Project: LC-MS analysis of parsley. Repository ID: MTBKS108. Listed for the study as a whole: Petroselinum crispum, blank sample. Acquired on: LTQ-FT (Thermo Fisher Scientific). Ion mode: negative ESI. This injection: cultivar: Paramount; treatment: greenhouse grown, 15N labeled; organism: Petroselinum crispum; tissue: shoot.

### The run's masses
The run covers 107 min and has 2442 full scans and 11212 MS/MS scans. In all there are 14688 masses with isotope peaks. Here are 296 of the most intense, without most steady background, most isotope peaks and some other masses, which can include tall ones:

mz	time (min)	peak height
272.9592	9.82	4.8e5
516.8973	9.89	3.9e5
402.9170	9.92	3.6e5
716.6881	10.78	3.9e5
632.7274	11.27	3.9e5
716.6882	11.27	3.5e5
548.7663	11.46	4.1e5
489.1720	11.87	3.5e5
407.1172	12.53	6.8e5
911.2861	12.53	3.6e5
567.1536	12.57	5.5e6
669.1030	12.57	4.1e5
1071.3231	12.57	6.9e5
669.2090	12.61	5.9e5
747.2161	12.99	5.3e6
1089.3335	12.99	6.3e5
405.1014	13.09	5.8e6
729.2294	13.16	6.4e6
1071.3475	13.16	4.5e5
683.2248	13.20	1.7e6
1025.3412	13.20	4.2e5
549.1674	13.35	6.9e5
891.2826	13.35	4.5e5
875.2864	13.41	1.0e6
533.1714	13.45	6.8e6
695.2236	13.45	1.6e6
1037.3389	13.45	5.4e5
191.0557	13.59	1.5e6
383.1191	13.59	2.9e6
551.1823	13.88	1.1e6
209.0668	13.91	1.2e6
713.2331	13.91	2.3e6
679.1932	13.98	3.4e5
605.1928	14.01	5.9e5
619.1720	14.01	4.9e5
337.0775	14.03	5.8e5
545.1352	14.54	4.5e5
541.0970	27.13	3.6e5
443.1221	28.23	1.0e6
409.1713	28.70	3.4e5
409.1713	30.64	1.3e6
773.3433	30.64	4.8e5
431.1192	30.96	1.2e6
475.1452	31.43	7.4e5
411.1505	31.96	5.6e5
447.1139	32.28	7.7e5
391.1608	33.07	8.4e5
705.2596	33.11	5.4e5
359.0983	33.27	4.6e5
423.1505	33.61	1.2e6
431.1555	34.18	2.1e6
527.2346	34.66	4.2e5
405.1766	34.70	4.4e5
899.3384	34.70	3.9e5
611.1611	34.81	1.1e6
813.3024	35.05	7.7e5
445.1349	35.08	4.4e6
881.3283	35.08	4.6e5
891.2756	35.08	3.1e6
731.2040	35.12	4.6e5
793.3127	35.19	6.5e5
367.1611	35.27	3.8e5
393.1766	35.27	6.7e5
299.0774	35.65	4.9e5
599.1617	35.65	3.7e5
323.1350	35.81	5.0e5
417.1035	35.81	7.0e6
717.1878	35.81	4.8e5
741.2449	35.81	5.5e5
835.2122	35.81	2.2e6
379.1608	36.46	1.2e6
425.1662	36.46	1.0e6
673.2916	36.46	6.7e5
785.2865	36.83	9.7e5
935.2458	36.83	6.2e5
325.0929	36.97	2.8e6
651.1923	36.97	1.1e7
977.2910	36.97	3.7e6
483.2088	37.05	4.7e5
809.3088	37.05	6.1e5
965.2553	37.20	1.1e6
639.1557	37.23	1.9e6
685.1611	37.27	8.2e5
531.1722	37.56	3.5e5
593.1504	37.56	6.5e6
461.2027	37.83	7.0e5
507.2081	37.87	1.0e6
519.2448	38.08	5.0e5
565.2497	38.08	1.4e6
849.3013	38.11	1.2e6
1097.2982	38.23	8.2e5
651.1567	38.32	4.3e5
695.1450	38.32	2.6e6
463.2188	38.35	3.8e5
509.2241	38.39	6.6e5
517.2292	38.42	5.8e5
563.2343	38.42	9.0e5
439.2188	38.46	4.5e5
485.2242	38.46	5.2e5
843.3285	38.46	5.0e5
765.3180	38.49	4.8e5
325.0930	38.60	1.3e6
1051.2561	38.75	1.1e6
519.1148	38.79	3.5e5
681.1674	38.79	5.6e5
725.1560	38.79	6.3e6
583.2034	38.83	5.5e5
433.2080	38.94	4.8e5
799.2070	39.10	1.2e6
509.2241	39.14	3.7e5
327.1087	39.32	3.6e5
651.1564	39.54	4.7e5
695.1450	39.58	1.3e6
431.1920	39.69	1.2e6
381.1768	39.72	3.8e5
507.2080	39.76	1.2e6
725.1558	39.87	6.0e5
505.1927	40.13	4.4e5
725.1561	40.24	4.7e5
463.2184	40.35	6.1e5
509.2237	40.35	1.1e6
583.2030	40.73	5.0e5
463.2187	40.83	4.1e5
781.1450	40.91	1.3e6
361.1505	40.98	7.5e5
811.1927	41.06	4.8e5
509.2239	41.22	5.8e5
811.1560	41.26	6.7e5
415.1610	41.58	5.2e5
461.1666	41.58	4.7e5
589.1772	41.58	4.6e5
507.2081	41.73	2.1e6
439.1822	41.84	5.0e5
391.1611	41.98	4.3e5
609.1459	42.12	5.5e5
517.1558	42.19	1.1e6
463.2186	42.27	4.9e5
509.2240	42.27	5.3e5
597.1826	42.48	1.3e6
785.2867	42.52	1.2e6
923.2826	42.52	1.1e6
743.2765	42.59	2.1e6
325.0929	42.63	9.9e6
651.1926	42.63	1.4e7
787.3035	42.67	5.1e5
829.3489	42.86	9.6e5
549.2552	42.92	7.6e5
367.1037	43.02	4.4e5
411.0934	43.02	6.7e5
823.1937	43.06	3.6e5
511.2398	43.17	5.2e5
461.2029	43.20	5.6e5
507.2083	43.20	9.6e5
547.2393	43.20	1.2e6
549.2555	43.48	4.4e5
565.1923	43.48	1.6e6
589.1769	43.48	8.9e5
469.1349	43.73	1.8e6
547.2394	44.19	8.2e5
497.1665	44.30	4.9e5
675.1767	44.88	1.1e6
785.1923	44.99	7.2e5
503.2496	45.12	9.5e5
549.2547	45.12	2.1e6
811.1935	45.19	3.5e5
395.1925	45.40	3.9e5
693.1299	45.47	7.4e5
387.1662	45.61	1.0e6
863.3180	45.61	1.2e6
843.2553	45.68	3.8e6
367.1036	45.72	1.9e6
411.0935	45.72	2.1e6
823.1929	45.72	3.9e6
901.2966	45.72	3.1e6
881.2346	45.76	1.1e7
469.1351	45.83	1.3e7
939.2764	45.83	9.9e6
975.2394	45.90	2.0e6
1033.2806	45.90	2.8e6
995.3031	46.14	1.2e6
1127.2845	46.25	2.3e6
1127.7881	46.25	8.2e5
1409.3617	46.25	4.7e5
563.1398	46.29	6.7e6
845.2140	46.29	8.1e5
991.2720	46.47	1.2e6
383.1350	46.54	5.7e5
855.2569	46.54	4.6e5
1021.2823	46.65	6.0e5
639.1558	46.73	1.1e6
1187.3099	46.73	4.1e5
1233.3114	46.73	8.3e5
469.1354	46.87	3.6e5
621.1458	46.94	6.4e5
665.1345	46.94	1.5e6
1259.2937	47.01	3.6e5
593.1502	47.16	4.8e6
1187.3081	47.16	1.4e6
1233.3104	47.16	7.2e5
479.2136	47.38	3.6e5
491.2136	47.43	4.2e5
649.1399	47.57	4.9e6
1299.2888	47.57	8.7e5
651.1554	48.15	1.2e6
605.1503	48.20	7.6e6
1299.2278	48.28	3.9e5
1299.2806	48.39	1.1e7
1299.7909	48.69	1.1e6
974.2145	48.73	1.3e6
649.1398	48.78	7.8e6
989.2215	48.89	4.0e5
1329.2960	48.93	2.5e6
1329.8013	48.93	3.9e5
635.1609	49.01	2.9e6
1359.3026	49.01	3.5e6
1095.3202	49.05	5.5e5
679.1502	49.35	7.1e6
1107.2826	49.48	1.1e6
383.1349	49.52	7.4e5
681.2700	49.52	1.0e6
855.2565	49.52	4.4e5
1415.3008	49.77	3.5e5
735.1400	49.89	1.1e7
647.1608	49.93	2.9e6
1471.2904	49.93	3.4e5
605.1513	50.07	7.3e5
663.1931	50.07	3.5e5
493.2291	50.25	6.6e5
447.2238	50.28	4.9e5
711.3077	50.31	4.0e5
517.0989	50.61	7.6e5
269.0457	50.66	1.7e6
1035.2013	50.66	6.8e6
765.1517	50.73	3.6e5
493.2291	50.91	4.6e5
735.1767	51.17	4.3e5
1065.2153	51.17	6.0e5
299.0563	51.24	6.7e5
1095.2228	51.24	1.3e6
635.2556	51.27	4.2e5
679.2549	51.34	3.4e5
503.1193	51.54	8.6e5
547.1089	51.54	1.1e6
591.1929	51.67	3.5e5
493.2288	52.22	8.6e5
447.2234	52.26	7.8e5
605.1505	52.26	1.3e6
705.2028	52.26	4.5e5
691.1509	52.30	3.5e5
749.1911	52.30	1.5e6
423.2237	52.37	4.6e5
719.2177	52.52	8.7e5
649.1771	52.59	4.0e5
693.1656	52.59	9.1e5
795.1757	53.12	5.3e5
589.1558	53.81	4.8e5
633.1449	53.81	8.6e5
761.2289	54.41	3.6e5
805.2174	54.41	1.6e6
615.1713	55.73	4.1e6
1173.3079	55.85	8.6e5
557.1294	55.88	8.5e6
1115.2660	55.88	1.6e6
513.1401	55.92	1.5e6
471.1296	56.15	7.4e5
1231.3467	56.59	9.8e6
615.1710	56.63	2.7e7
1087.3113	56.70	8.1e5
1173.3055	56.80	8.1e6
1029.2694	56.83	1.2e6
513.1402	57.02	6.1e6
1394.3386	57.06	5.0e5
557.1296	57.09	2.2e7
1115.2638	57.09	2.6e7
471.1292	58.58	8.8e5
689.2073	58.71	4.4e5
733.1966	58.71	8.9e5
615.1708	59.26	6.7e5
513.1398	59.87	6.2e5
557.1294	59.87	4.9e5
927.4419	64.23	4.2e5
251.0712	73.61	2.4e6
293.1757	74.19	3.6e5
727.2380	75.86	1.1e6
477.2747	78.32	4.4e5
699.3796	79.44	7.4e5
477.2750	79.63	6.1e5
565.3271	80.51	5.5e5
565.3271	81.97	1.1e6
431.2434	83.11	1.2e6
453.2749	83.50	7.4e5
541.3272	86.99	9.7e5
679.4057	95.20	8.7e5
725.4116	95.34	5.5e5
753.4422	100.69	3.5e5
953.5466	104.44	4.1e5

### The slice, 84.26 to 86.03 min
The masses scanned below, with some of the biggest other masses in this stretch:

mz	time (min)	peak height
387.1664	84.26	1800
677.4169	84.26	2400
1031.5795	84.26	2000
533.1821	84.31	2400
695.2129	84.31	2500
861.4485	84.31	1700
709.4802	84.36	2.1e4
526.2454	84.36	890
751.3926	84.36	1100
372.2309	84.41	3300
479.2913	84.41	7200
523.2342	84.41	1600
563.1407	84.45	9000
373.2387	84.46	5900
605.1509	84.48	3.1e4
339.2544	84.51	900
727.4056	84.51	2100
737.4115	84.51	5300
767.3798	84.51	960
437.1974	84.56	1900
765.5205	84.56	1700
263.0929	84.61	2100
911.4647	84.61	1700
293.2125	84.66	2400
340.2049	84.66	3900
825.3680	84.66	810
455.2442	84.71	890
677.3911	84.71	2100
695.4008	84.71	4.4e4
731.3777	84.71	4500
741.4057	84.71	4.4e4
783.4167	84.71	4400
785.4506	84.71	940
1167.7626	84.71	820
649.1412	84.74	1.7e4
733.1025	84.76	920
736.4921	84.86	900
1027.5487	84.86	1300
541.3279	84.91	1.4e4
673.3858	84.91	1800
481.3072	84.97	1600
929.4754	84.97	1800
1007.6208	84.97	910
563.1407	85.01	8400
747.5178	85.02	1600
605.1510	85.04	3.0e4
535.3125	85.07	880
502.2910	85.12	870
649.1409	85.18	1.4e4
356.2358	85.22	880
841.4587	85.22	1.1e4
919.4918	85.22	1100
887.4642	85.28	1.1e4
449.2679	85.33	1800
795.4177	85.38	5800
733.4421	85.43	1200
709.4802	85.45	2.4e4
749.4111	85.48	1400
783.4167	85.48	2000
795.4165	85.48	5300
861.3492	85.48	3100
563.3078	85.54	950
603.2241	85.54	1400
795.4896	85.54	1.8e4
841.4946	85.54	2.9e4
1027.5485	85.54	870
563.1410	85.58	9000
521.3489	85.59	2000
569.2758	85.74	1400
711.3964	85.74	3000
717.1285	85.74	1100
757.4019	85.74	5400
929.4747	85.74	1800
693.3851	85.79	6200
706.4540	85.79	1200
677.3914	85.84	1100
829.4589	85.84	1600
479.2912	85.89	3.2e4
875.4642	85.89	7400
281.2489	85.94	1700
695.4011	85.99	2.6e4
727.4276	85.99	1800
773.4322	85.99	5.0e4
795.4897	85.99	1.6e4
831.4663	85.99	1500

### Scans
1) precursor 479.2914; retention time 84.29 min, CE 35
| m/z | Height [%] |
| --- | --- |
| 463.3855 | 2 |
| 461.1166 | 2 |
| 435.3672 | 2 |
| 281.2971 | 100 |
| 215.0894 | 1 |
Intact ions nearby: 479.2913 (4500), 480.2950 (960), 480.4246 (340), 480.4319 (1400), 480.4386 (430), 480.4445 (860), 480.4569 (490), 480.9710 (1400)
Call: Ranked ion formulas (unconfirmed): C29H39N2O4-, score 0.24.

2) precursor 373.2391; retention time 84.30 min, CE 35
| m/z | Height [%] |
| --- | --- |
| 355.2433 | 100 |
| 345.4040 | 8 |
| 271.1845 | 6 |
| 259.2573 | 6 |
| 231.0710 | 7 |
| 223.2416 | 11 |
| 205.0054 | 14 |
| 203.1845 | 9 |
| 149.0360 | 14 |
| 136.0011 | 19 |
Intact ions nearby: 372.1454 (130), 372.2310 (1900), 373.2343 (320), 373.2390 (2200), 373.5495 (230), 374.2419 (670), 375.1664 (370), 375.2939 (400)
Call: Ion formula probably C23H33O4-. A better scan would help confirm this. Some main peaks are unassigned, so the spectrum may be mixed.

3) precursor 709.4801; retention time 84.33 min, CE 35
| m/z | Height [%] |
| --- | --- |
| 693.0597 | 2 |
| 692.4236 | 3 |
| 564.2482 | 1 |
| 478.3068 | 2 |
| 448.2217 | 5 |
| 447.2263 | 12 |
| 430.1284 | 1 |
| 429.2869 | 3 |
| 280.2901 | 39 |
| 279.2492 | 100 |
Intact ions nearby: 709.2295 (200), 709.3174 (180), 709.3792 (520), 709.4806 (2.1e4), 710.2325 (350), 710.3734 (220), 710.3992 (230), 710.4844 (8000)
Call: Composition C40H70O8P-; not identified further. A better scan would help confirm this. Some main peaks are unassigned, so the spectrum may be mixed.

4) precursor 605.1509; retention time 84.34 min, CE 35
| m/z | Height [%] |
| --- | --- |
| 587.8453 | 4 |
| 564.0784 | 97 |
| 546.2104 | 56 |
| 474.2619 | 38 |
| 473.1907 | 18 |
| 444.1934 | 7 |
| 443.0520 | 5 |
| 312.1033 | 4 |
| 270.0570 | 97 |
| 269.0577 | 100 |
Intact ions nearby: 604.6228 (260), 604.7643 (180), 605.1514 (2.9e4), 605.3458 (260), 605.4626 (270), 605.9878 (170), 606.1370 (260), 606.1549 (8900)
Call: Composition C28H29O15-; not identified further. A better scan would help confirm this. Some main peaks are unassigned, so the spectrum may be mixed.

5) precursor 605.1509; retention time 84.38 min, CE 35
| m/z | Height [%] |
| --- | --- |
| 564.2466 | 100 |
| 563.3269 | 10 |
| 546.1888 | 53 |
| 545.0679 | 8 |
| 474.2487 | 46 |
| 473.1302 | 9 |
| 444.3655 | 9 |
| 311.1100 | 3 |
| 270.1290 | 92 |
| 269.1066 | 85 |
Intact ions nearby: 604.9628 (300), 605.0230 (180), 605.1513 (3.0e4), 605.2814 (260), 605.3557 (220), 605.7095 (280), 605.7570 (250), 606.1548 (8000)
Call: Composition C28H29O15-; not identified further. A better scan would help confirm this. Some main peaks are unassigned, so the spectrum may be mixed.

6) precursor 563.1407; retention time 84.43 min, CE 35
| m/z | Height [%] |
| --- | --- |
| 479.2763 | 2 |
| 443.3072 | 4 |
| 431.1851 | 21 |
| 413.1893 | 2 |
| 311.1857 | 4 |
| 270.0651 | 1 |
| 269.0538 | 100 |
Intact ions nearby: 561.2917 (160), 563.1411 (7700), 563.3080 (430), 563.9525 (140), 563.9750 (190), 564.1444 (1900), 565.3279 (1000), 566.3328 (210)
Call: Composition C26H27O14-; not identified further. A better scan would help confirm this.

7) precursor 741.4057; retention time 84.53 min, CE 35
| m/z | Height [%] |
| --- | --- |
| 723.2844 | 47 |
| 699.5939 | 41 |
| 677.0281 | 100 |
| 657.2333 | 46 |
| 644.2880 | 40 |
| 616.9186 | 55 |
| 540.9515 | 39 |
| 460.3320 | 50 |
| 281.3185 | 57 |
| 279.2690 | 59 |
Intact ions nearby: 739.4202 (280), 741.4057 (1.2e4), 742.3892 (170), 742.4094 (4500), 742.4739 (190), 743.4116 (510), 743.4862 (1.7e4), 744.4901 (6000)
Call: Ion formula probably C38H61O14-. Some main peaks are unassigned, so the spectrum may be mixed.

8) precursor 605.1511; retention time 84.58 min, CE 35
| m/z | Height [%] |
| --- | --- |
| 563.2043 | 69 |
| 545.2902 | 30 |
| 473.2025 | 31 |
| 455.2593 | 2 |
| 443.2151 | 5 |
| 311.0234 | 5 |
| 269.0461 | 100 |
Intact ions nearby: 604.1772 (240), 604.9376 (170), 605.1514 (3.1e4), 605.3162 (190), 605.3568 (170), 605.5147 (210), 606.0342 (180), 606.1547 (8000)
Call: Ion formula probably C28H29O15-. Some main peaks are unassigned, so the spectrum may be mixed.

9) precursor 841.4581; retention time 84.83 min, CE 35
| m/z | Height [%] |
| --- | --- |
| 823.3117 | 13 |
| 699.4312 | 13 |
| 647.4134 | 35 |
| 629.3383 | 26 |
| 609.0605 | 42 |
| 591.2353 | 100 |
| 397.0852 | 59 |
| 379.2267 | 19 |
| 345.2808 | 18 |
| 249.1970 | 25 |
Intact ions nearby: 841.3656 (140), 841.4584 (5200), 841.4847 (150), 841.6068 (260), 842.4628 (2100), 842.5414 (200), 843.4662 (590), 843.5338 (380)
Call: Ion formula probably C43H69O16-.

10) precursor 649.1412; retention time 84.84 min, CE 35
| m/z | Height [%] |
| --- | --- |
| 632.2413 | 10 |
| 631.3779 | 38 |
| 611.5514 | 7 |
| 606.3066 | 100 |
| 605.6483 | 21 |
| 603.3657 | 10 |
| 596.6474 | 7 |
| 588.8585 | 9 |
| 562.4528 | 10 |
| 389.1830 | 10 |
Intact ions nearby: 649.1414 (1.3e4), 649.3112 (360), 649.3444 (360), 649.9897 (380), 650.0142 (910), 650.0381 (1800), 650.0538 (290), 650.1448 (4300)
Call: Ion formula probably C29H29O17-. A better scan would help confirm this. Some main peaks are unassigned, so the spectrum may be mixed.

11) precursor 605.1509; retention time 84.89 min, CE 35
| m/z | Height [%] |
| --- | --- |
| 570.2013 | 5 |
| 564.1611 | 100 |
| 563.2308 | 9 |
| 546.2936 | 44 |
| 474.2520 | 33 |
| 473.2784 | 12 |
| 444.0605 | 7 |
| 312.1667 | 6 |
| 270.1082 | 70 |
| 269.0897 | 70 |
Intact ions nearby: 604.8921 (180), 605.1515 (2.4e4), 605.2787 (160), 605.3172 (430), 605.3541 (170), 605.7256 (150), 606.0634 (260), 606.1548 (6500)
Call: Ion formula probably C28H29O15-. A better scan would help confirm this. Some main peaks are unassigned, so the spectrum may be mixed.

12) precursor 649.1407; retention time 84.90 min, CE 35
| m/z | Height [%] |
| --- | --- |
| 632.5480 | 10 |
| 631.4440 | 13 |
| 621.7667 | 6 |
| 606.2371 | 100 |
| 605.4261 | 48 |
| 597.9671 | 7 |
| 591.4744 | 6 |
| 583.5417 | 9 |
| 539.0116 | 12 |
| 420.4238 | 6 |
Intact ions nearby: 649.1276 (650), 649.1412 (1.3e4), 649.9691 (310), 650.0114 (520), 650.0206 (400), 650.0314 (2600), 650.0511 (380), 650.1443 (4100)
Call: Ion formula probably C29H29O17-. A better scan would help confirm this. Some main peaks are unassigned, so the spectrum may be mixed.

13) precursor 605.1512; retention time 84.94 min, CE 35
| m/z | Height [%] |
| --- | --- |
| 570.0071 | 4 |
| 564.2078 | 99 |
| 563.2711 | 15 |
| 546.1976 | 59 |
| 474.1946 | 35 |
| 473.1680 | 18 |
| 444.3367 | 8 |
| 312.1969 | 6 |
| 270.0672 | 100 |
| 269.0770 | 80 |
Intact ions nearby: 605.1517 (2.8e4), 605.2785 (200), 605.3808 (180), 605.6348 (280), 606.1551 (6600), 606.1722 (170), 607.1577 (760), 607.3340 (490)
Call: Ion formula probably C28H29O15-. A better scan would help confirm this. Some main peaks are unassigned, so the spectrum may be mixed.

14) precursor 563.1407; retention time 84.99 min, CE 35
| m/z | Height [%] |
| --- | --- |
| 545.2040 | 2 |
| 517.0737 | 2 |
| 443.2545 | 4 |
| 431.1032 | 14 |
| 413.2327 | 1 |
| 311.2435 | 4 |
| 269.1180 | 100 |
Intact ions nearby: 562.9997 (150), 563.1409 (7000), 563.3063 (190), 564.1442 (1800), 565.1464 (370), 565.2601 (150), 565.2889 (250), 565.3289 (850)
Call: Ion formula probably C26H27O14-. A better scan would help confirm this. (p = 0.72).
Assigned peaks:
  m/z 269.1180 C17H17O3-

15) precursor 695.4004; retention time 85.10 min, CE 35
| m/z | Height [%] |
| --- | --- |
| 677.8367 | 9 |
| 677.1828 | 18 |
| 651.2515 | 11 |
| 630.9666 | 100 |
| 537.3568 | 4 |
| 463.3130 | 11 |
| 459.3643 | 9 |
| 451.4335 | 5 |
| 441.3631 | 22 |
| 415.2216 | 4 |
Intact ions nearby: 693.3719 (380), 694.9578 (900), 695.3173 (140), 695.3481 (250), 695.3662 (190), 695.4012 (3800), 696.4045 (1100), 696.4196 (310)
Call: This mass peaks at the same time as that of scan 7, and together they fit one molecule, C37H60O12, as [M+HCOO]- there and [M-H]- here. So this ion is probably C37H59O12-.

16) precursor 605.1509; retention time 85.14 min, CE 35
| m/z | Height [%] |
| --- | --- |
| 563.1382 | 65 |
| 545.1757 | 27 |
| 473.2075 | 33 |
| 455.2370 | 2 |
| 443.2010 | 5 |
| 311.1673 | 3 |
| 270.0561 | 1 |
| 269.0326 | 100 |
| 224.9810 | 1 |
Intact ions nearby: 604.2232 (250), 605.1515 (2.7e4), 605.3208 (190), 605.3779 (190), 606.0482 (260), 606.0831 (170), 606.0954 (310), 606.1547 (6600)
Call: Ion formula probably C28H29O15-. A better scan would help confirm this.

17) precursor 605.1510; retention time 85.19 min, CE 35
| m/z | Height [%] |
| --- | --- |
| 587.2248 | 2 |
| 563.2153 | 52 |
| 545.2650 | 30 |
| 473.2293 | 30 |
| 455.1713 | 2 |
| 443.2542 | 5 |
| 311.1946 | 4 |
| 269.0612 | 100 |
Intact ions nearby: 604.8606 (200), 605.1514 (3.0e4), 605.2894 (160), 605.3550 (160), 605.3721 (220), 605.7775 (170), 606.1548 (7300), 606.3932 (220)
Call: Ion formula probably C28H29O15-. A better scan would help confirm this. Some main peaks are unassigned, so the spectrum may be mixed.

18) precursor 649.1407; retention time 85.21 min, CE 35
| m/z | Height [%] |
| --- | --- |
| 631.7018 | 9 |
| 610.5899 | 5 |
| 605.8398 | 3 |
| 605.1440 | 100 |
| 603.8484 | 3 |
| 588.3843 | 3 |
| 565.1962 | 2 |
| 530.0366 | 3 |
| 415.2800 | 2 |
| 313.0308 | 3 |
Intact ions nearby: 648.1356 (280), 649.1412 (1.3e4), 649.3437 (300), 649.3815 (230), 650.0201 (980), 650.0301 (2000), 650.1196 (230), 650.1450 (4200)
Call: Ion formula probably C29H29O17-. A better scan would help confirm this.

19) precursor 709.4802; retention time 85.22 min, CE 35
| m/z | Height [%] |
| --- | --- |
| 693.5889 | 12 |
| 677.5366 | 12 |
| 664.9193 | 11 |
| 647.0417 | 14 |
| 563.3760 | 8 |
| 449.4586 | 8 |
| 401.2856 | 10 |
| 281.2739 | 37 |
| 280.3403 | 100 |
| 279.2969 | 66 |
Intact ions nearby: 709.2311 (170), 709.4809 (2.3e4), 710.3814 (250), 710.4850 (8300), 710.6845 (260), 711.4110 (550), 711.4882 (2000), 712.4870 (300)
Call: Composition C40H70O8P-; not identified further. A better scan would help confirm this. Some main peaks are unassigned, so the spectrum may be mixed.

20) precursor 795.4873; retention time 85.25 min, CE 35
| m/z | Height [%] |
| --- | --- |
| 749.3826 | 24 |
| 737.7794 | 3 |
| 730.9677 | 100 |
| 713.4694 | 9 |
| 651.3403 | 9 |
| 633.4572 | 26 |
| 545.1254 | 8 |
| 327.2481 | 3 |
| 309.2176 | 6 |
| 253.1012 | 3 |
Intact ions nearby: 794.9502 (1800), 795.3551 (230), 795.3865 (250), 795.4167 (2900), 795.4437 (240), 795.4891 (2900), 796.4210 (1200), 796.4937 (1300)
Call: Ion formula probably C43H71O13-. A better scan would help confirm this. Some main peaks are unassigned, so the spectrum may be mixed. The spectrum may be mixed.

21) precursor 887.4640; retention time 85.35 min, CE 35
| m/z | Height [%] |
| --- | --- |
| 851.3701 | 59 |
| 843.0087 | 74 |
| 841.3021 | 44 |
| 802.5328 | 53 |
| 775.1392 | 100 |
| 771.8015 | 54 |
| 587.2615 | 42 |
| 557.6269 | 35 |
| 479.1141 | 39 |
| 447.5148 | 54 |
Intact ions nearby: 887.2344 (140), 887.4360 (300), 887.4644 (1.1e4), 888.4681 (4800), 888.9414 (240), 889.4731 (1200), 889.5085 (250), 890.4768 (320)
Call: Ion formula probably C44H71O18-. A better scan would help confirm this. Some main peaks are unassigned, so the spectrum may be mixed.

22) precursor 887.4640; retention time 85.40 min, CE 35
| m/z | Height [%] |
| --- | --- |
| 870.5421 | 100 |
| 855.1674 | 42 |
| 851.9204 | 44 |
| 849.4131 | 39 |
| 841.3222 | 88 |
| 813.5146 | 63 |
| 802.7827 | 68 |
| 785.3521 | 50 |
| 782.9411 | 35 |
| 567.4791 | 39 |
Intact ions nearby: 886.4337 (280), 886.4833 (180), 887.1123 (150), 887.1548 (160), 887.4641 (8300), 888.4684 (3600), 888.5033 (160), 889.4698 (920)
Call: Ion formula probably C44H71O18-. A better scan would help confirm this. Some main peaks are unassigned, so the spectrum may be mixed.

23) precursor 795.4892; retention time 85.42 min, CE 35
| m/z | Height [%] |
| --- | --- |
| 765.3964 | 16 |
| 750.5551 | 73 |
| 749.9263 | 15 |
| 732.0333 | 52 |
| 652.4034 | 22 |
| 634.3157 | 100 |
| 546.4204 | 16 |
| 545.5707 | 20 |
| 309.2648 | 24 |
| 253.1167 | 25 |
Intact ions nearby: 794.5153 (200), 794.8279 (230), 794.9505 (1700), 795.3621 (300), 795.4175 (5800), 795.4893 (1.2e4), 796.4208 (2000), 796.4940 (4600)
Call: Ion formula probably C43H71O13-. A better scan would help confirm this. Some main peaks are unassigned, so the spectrum may be mixed.

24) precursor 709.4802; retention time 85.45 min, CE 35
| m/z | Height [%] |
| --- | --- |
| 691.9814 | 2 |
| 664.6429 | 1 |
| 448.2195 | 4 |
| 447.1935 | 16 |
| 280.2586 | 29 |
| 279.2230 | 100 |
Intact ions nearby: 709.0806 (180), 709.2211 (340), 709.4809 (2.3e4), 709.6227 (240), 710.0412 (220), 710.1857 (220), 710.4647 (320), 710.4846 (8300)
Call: Ion formula probably C40H70O8P-. A better scan would help confirm this.

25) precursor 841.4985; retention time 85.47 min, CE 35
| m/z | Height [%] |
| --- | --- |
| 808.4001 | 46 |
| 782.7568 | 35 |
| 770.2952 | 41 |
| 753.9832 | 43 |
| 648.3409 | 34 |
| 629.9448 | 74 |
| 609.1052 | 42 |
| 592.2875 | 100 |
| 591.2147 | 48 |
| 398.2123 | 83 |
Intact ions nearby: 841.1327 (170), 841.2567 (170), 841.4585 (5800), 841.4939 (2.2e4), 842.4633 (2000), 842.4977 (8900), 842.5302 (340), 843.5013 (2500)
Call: Ion formula probably C44H73O15-. This ion alone may not settle the call. Some main peaks are unassigned, so the spectrum may be mixed.

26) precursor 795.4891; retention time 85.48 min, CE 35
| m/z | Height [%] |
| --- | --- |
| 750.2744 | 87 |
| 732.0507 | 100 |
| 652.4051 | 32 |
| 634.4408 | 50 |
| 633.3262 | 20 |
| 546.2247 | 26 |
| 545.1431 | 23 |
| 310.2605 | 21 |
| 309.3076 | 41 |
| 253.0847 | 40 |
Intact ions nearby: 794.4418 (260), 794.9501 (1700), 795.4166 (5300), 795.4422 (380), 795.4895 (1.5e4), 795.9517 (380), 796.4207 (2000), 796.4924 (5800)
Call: Ion formula probably C43H71O13-. Some main peaks are unassigned, so the spectrum may be mixed.

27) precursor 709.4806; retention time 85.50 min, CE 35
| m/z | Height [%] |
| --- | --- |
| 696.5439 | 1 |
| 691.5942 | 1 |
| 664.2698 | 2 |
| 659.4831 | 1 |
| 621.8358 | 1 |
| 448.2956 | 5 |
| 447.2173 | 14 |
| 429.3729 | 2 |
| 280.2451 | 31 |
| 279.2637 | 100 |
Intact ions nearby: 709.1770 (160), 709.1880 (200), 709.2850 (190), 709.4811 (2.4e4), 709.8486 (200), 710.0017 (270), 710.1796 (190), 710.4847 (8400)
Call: Ion formula probably C40H70O8P-. A better scan would help confirm this. Some main peaks are unassigned, so the spectrum may be mixed.

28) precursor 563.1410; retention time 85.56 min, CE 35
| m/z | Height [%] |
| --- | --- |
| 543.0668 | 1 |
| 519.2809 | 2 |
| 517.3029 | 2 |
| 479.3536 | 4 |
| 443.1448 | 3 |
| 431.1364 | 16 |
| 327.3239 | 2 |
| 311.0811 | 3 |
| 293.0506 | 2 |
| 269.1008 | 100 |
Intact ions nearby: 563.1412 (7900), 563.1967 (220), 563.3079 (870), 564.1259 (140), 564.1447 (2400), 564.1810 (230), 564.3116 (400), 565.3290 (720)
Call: Ion formula probably C26H27O14-. A better scan would help confirm this.

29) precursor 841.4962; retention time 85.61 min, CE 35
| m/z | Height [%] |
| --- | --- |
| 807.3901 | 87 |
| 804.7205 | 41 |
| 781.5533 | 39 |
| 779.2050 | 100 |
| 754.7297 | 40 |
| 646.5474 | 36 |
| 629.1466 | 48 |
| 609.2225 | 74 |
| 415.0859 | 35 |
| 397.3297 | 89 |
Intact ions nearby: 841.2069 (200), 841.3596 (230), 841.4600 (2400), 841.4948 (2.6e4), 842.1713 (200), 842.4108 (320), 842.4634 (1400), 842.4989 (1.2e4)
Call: Ion formula probably C44H73O15-. This ion alone may not settle the call. Some main peaks are unassigned, so the spectrum may be mixed.

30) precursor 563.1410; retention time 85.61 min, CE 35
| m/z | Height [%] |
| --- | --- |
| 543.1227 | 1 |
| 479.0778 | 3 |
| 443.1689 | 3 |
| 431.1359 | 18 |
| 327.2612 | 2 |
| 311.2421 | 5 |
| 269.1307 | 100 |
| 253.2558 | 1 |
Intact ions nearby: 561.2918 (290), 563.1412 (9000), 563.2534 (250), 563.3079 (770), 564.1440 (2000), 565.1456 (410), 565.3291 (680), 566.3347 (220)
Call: Ion formula probably C26H27O14-. A better scan would help confirm this. Some main peaks are unassigned, so the spectrum may be mixed.

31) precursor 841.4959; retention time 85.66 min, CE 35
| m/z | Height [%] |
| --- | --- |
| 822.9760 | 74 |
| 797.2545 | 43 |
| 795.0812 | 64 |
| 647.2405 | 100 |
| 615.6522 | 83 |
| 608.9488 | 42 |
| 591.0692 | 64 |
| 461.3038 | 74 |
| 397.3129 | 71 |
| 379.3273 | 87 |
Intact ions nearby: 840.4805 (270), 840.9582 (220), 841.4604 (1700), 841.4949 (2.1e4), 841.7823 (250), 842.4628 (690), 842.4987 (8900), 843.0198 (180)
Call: Ion formula probably C44H73O15-. This ion alone may not settle the call. Some main peaks are unassigned, so the spectrum may be mixed.

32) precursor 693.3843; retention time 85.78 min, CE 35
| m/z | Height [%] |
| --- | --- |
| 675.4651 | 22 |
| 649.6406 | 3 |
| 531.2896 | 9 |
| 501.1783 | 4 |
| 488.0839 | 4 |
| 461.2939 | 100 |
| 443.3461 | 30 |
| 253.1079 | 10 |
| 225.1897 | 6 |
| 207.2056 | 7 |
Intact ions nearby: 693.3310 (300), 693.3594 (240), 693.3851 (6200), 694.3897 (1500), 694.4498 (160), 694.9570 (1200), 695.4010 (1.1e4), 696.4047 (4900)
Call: Unknown.

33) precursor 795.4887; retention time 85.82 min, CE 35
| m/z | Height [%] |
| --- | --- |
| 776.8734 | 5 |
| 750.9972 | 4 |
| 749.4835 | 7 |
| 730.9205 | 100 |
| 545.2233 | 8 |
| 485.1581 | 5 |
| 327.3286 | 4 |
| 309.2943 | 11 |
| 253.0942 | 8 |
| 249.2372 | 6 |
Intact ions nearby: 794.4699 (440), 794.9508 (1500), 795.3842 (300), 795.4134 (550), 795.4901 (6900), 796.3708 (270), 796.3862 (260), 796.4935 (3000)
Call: Ion formula probably C43H71O13-. Some main peaks are unassigned, so the spectrum may be mixed.

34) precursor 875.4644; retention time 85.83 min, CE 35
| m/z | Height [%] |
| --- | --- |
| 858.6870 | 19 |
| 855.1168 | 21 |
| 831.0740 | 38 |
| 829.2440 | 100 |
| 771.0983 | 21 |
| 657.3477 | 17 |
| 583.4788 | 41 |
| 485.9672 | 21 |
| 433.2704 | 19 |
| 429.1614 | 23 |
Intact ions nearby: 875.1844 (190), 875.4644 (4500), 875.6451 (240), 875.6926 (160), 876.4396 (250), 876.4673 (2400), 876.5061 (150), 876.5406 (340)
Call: Ion formula probably C43H71O18-. A better scan would help confirm this. Some main peaks are unassigned, so the spectrum may be mixed.

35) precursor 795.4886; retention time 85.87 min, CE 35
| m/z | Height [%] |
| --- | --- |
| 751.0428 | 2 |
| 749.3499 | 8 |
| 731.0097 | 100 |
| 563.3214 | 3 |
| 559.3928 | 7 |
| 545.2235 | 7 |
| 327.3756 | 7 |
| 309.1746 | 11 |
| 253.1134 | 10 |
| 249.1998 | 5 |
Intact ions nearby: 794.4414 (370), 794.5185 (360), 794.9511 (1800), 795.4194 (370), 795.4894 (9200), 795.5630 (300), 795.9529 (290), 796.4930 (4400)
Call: Ion formula probably C43H71O13-. A better scan would help confirm this. Some main peaks are unassigned, so the spectrum may be mixed.

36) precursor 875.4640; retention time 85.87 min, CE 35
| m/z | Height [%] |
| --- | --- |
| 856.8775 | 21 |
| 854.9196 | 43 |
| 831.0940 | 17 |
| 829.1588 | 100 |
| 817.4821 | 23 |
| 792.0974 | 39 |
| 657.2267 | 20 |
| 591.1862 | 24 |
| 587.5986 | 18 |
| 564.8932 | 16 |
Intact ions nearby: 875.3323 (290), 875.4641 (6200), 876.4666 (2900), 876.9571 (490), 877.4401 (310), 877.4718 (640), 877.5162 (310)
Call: Ion formula probably C43H71O18-. A better scan would help confirm this. Some main peaks are unassigned, so the spectrum may be mixed.

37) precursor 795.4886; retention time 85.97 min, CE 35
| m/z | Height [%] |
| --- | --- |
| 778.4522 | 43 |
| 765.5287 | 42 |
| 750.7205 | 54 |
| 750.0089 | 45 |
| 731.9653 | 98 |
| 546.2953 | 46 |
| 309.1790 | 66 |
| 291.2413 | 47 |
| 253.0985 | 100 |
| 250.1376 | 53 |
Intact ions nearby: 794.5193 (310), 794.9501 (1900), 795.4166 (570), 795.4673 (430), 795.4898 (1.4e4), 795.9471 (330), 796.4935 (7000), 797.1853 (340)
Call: Ion formula probably C43H71O13-. A better scan would help confirm this. Some main peaks are unassigned, so the spectrum may be mixed.

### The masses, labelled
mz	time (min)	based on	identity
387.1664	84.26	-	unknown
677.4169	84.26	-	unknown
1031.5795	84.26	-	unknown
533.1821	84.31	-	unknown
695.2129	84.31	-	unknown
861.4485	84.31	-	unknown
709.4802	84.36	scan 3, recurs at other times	probably C40H70O8P- (the spectrum may be mixed) (perhaps background, or a peak's tail)
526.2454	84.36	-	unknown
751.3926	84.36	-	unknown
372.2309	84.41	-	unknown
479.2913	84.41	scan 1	unknown
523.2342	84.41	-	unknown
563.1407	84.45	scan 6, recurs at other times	probably C26H27O14- (perhaps background, or a peak's tail)
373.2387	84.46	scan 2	tentatively C23H33O4- (the spectrum may be mixed)
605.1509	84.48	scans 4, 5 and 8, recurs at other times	probably C28H29O15- (the spectrum may be mixed) (perhaps background, or a peak's tail)
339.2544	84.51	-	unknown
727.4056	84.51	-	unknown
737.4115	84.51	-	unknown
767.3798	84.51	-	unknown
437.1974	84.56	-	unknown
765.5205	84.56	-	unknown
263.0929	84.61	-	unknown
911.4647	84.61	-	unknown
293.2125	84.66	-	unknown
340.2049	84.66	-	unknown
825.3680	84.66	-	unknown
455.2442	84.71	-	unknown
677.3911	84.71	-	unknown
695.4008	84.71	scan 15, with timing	probably [M-H]- of the molecule that gives 741.4057 (tentatively C37H60O12)
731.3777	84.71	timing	probably [M+Cl]- of the molecule that gives 741.4057 (tentatively C37H60O12)
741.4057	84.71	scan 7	tentatively C38H61O14- (the spectrum may be mixed), which with 695.4008 and 731.3777 fits [M+HCOO]- of C37H60O12
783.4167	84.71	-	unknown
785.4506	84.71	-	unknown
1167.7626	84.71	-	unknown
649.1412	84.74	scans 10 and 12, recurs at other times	tentatively C29H29O17- (the spectrum may be mixed) (perhaps background, or a peak's tail)
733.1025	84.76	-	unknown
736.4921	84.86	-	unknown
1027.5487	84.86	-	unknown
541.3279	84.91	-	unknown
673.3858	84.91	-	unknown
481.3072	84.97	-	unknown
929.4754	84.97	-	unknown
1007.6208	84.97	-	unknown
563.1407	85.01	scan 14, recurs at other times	tentatively C26H27O14- (perhaps background, or a peak's tail)
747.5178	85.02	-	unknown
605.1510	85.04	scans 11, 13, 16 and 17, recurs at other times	tentatively C28H29O15- (the spectrum may be mixed) (perhaps background, or a peak's tail)
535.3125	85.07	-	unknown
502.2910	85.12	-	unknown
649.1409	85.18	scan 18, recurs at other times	tentatively C29H29O17- (perhaps background, or a peak's tail)
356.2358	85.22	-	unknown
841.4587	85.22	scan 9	tentatively C43H69O16-
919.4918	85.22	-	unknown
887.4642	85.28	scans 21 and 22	tentatively C44H71O18- (the spectrum may be mixed)
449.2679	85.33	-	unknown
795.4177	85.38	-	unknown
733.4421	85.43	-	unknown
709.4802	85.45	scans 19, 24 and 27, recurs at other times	probably C40H70O8P- (the spectrum may be mixed) (perhaps background, or a peak's tail)
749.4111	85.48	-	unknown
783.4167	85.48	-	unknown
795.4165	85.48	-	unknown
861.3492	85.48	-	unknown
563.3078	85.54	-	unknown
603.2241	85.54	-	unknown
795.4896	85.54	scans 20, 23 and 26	tentatively C43H71O13- (the spectrum may be mixed)
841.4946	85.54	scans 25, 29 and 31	tentatively C44H73O15- (the spectrum may be mixed)
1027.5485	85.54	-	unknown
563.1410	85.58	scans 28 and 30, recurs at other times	tentatively C26H27O14- (perhaps background, or a peak's tail)
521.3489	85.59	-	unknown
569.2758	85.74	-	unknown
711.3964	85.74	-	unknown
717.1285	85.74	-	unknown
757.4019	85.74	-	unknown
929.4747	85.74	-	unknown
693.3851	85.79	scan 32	unknown
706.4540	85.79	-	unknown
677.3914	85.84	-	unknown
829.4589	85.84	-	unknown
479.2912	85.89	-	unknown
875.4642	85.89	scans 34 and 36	tentatively C43H71O18- (the spectrum may be mixed)
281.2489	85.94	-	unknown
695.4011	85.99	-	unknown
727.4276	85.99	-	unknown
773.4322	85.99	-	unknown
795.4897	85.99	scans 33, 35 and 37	tentatively C43H71O13- (the spectrum may be mixed)
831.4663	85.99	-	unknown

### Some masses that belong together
- At 84.71 min, 3 masses probably come from one molecule, C37H60O12: 741.4057 [M+HCOO]-, 695.4008 [M-H]- and 731.3777 [M+Cl]-.